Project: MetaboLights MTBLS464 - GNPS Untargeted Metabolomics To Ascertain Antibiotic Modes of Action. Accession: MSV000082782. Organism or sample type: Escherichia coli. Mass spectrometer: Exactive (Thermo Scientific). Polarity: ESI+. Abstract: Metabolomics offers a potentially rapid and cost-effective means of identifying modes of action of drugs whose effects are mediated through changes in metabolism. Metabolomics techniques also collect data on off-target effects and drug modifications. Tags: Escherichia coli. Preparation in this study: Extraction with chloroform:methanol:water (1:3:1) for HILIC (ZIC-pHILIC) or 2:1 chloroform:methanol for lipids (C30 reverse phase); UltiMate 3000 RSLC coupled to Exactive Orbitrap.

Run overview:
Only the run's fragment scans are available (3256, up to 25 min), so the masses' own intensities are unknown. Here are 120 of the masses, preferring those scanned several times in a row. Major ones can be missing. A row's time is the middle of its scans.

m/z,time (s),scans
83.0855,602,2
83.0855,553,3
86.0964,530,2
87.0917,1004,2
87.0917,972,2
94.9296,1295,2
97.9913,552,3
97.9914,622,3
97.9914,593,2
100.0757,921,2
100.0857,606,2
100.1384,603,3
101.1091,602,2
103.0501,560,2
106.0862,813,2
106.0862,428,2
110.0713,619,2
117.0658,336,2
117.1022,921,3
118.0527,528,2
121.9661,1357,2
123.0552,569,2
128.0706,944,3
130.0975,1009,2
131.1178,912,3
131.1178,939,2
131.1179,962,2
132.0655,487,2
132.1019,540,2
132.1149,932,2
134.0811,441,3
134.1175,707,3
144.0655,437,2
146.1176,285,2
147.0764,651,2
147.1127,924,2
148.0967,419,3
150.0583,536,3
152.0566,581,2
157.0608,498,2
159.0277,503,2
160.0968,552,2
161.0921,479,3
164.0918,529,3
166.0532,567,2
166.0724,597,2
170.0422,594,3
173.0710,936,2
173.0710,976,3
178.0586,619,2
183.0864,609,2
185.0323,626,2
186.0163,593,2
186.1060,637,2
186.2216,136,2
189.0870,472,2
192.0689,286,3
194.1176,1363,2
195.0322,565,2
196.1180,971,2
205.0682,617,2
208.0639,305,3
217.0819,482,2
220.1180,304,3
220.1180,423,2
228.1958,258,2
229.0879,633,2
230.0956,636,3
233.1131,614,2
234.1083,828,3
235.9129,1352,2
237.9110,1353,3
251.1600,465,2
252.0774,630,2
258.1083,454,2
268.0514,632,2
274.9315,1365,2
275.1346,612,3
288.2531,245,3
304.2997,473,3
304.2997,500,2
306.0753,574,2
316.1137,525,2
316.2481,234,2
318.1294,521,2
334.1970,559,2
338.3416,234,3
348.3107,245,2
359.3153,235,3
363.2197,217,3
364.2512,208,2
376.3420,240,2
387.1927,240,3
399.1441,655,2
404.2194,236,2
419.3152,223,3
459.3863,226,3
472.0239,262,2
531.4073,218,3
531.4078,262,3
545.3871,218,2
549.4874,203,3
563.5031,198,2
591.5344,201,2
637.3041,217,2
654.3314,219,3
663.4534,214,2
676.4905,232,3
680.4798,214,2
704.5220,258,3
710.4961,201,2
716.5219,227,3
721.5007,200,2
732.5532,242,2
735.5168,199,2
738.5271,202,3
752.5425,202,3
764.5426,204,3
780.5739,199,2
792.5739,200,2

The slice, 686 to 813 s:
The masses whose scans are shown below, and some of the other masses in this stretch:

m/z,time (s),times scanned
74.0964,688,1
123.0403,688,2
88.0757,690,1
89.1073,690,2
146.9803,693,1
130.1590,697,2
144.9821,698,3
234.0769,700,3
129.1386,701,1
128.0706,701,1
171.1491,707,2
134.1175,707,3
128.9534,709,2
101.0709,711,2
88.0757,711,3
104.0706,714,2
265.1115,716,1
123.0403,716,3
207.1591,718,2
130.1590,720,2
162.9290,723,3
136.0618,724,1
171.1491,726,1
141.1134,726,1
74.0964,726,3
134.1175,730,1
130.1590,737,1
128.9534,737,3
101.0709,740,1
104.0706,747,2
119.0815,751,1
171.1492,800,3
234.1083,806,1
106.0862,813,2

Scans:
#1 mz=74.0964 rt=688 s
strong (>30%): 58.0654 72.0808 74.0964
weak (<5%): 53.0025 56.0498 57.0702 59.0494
C4H12N+; most likely C4H11N as [M+H]+. No structure assigned. Estimated probability 0.98. Likely class: Organonitrogen compounds.
Candidates for C4H11N [M+H]+, with the chance of each:
N,N-Dimethylethylamine, CCN(C)C (27%)
Diethylamine, CCNCC (17%)
other (56%)
Assigned peaks:
57.0702: C4H9+
58.0654: C3H8N+
74.0964: C4H12N+ (precursor)

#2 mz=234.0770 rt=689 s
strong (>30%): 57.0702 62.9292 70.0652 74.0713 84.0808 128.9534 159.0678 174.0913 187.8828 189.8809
The ion is C7H17NNaO4S+. Another ion of the same compound would help confirm this.

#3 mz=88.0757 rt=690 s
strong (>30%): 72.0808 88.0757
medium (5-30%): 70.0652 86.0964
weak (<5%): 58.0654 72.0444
The ion is C4H10NO+.

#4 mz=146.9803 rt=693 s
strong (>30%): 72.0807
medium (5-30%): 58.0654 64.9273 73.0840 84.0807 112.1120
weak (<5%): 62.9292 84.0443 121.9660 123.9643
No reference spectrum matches. No confident formula.

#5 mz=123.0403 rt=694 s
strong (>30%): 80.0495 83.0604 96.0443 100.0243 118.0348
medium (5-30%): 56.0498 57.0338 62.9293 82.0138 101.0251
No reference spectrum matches. No confident formula. Fragments with one fitting formula: 57.0338 C3H5O+, 56.0498 C3H6N+.

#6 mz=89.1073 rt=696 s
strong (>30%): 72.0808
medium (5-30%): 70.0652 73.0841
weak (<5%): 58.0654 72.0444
C4H13N2+; most likely C4H12N2 as [M+H]+. No structure assigned. Estimated probability 0.88.
Candidates for C4H12N2 [M+H]+, with the chance of each:
Putrescine, NCCCCN (45%)
other (55%)
Assigned peaks:
72.0808: C4H10N+

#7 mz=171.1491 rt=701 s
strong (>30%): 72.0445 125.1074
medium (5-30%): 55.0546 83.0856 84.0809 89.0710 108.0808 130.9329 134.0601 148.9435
C9H19N2O+; most likely C9H18N2O as [M+H]+. No structure assigned. Estimated probability 0.77.
Assigned peaks:
55.0546: C4H7+
72.0445: C3H6NO+
83.0856: C6H11+
84.0809: C5H10N+
89.0710: C3H9N2O+
108.0808: C7H10N+
125.1074: C7H13N2+

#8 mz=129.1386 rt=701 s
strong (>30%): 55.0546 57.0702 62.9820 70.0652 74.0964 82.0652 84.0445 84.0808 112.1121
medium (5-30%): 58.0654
The ion is C7H17N2+. Estimated probability 0.96.
Assigned peaks:
55.0546: C4H7+
57.0702: C4H9+
58.0654: C3H8N+
70.0652: C4H8N+
74.0964: C4H12N+
84.0808: C5H10N+
112.1121: C7H14N+

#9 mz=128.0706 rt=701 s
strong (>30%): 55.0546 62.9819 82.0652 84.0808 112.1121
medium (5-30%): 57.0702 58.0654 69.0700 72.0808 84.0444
C6H10NO2+; most likely C6H9NO2 as [M+H]+. No structure assigned. Estimated probability 0.82.
Assigned peaks:
55.0546: C4H7+
57.0702: C4H9+
58.0654: C3H8N+
69.0700: C5H9+
72.0808: C4H10N+
82.0652: C5H8N+
84.0444: C4H6NO+
84.0808: C5H10N+

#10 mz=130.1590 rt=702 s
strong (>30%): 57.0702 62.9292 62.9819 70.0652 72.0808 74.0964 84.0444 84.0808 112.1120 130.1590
Ion formula probably C8H20N+. Much of the strong signal is not assigned to this ion.

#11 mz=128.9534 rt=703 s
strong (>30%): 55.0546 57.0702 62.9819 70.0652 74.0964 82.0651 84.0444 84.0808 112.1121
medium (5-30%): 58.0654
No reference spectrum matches. No confident formula.

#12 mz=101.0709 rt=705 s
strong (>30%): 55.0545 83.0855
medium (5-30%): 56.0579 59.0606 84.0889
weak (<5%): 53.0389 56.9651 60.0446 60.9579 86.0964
Ion formula probably C4H9N2O+.

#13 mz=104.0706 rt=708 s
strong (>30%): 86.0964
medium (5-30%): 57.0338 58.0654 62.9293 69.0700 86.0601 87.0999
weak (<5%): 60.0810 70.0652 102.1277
C4H10NO2+; most likely C4H9NO2 as [M+H]+. No structure assigned. Much of the strong signal is not assigned to this ion.

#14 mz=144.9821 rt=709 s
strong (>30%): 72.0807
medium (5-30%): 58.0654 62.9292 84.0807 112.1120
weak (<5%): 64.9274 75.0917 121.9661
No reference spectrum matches. No confident formula.

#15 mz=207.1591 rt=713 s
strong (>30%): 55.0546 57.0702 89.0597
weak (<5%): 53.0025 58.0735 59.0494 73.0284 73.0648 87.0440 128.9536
[M+H]+ of C10H22O4; best candidate, uncertain: Triethylene glycol monobutyl ether, CCCCOCCOCCOCCO. Estimated probability 0.58. Likely class: Organooxygen compounds.
Candidates for C10H22O4 [M+H]+, with the chance of each:
Triethylene glycol monobutyl ether, CCCCOCCOCCOCCO (58%)
other (42%)
Assigned peaks:
55.0546: C4H7+
57.0702: C4H9+
89.0597: C4H9O2+

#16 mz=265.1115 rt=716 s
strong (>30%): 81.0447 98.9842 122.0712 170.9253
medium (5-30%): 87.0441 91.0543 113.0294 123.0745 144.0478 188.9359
The ion is C12H17N4OS+.

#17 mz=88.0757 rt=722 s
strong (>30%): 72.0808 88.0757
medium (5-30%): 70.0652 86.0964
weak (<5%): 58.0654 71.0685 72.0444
The ion is C4H10NO+. Possibly formed in the source.

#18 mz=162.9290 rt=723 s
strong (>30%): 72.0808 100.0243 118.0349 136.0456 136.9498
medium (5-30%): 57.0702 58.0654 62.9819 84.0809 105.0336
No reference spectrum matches. No confident formula.

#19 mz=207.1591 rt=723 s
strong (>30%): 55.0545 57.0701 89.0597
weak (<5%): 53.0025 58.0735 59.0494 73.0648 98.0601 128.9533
[M+H]+ of C10H22O4; best candidate, uncertain: Triethylene glycol monobutyl ether, CCCCOCCOCCOCCO. Estimated probability 0.58. Likely class: Organooxygen compounds.
Candidates for C10H22O4 [M+H]+, with the chance of each:
Triethylene glycol monobutyl ether, CCCCOCCOCCOCCO (58%)
other (42%)
Assigned peaks:
55.0545: C4H7+
57.0701: C4H9+
89.0597: C4H9O2+

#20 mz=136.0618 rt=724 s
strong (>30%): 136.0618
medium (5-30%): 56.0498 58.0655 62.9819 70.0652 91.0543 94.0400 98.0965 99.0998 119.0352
Ion formula probably C5H6N5+.

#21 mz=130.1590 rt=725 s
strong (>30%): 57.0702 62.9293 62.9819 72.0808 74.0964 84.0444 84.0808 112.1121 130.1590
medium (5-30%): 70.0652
The ion is C8H20N+.

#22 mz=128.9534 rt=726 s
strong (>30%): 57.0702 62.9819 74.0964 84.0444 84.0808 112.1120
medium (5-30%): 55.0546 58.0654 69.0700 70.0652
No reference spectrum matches. No confident formula.

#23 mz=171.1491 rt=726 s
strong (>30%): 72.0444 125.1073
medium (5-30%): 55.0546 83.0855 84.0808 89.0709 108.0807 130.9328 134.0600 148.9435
C9H19N2O+; most likely C9H18N2O as [M+H]+. No structure assigned. Estimated probability 0.77.
Assigned peaks:
55.0546: C4H7+
72.0444: C3H6NO+
83.0855: C6H11+
84.0808: C5H10N+
89.0709: C3H9N2O+
108.0807: C7H10N+
125.1073: C7H13N2+

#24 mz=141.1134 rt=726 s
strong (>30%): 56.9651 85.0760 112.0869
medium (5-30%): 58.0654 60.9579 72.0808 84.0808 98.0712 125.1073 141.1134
The ion is C6H13N4+. This scan alone may not settle the call.

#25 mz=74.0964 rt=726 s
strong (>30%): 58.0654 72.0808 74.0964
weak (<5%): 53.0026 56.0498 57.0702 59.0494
C4H12N+; most likely C4H11N as [M+H]+. No structure assigned. Estimated probability 0.98. Likely class: Organonitrogen compounds.
Candidates for C4H11N [M+H]+, with the chance of each:
N,N-Dimethylethylamine, CCN(C)C (27%)
Diethylamine, CCNCC (17%)
other (56%)
Assigned peaks:
58.0654: C3H8N+
74.0964: C4H12N+ (precursor)

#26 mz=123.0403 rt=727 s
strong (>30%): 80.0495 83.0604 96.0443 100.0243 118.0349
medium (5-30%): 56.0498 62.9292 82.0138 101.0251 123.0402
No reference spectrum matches. No confident formula. Fragments with one fitting formula: 56.0498 C3H6N+.

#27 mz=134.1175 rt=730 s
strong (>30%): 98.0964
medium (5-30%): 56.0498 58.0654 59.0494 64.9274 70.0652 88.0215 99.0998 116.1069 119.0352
C6H15NO2, [M+H]+: Diisopropanolamine or an isomer (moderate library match). CC(O)CNCC(C)O.
Assigned peaks:
56.0498: C3H6N+
58.0654: C3H8N+
59.0494: C3H7O+
70.0652: C4H8N+
98.0964: C6H12N+
116.1069: C6H14NO+

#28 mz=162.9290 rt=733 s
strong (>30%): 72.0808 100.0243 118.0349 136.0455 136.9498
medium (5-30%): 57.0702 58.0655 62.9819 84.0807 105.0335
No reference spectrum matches. No confident formula.

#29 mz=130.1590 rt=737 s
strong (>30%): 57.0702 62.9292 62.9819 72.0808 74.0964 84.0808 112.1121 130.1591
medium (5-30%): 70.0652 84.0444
The ion is C8H20N+.

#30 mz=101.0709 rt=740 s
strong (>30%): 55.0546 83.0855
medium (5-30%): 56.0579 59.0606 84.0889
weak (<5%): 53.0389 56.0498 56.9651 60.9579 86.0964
Ion formula probably C4H9N2O+.

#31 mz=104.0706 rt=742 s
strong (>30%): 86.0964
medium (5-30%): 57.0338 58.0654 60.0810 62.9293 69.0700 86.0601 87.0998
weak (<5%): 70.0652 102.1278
The ion is C4H10NO2+. Much of the strong signal is not assigned to this ion.

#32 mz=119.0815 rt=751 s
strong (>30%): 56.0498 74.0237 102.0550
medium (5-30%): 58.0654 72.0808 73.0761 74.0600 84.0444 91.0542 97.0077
C4H11N2O2+; most likely C4H10N2O2 as [M+H]+. No structure assigned. Estimated probability 0.86.
Candidates, with the chance of each:
2,4-Diaminobutyric acid, NCCC(N)C(=O)O as [M+H]+ (41%)
Homoserine lactone, NC1CCOC1=O as [M+NH4]+ (11%)
other (48%)
Assigned peaks:
56.0498: C3H6N+
58.0654: C3H8N+
73.0761: C3H9N2+
74.0237: C2H4NO2+
74.0600: C3H8NO+
84.0444: C4H6NO+
102.0550: C4H8NO2+

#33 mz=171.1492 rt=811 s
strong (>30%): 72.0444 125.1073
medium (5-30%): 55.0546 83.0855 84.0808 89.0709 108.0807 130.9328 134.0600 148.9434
C9H19N2O+; most likely C9H18N2O as [M+H]+. No structure assigned. Estimated probability 0.77.
Assigned peaks:
55.0546: C4H7+
72.0444: C3H6NO+
83.0855: C6H11+
84.0808: C5H10N+
89.0709: C3H9N2O+
108.0807: C7H10N+
125.1073: C7H13N2+

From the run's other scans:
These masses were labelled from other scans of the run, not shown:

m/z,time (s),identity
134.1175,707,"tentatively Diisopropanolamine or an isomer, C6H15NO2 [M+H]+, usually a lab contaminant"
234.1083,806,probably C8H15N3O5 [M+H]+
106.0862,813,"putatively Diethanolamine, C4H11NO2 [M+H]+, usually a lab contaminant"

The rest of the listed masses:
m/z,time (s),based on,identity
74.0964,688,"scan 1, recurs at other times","probably C4H11N [M+H]+ (perhaps background, or a peak's tail)"
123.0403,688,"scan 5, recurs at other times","unlabelled (perhaps background, or a peak's tail)"
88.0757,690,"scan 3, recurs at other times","probably C4H10NO+ (perhaps background, or a peak's tail)"
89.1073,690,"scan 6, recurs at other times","probably C4H12N2 [M+H]+ (perhaps background, or a peak's tail)"
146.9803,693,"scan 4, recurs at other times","unlabelled (perhaps background, or a peak's tail)"
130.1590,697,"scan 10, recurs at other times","tentatively C8H20N+ (the spectrum may be mixed) (perhaps background, or a peak's tail)"
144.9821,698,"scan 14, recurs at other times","unlabelled (perhaps background, or a peak's tail)"
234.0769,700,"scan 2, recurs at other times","probably C7H17NNaO4S+ (perhaps background, or a peak's tail)"
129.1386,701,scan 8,C7H17N2+
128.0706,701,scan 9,probably C6H9NO2 [M+H]+
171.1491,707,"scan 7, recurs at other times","probably C9H18N2O [M+H]+ (perhaps background, or a peak's tail)"
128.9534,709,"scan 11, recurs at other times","unlabelled (perhaps background, or a peak's tail)"
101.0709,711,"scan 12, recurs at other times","tentatively C4H9N2O+ (perhaps background, or a peak's tail)"
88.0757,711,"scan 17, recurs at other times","probably C4H10NO+ (perhaps background, or a peak's tail)"
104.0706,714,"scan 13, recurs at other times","probably C4H9NO2 [M+H]+ (the spectrum may be mixed) (perhaps background, or a peak's tail)"
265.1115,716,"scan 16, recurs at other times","probably C12H17N4OS+ (perhaps background, or a peak's tail)"
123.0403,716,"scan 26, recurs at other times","unlabelled (perhaps background, or a peak's tail)"
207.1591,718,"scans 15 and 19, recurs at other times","tentatively Triethylene glycol monobutyl ether, C10H22O4 [M+H]+, usually a lab contaminant (perhaps background, or a peak's tail)"
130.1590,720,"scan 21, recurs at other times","probably C8H20N+ (perhaps background, or a peak's tail)"
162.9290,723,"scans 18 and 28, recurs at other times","unlabelled (perhaps background, or a peak's tail)"
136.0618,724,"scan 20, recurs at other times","tentatively C5H6N5+ (perhaps background, or a peak's tail)"
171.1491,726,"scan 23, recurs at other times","probably C9H18N2O [M+H]+ (perhaps background, or a peak's tail)"
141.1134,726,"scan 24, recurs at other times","probably C6H13N4+ (perhaps background, or a peak's tail)"
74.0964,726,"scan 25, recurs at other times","probably C4H11N [M+H]+ (perhaps background, or a peak's tail)"
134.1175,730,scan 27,"tentatively Diisopropanolamine or an isomer, C6H15NO2 [M+H]+, usually a lab contaminant"
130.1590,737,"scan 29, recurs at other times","probably C8H20N+ (perhaps background, or a peak's tail)"
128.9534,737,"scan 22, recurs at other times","unlabelled (perhaps background, or a peak's tail)"
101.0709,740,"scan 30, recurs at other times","tentatively C4H9N2O+ (perhaps background, or a peak's tail)"
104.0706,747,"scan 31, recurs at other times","probably C4H10NO2+ (the spectrum may be mixed) (perhaps background, or a peak's tail)"
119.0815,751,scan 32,probably C4H10N2O2 [M+H]+
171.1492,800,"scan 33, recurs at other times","probably C9H18N2O [M+H]+ (perhaps background, or a peak's tail)"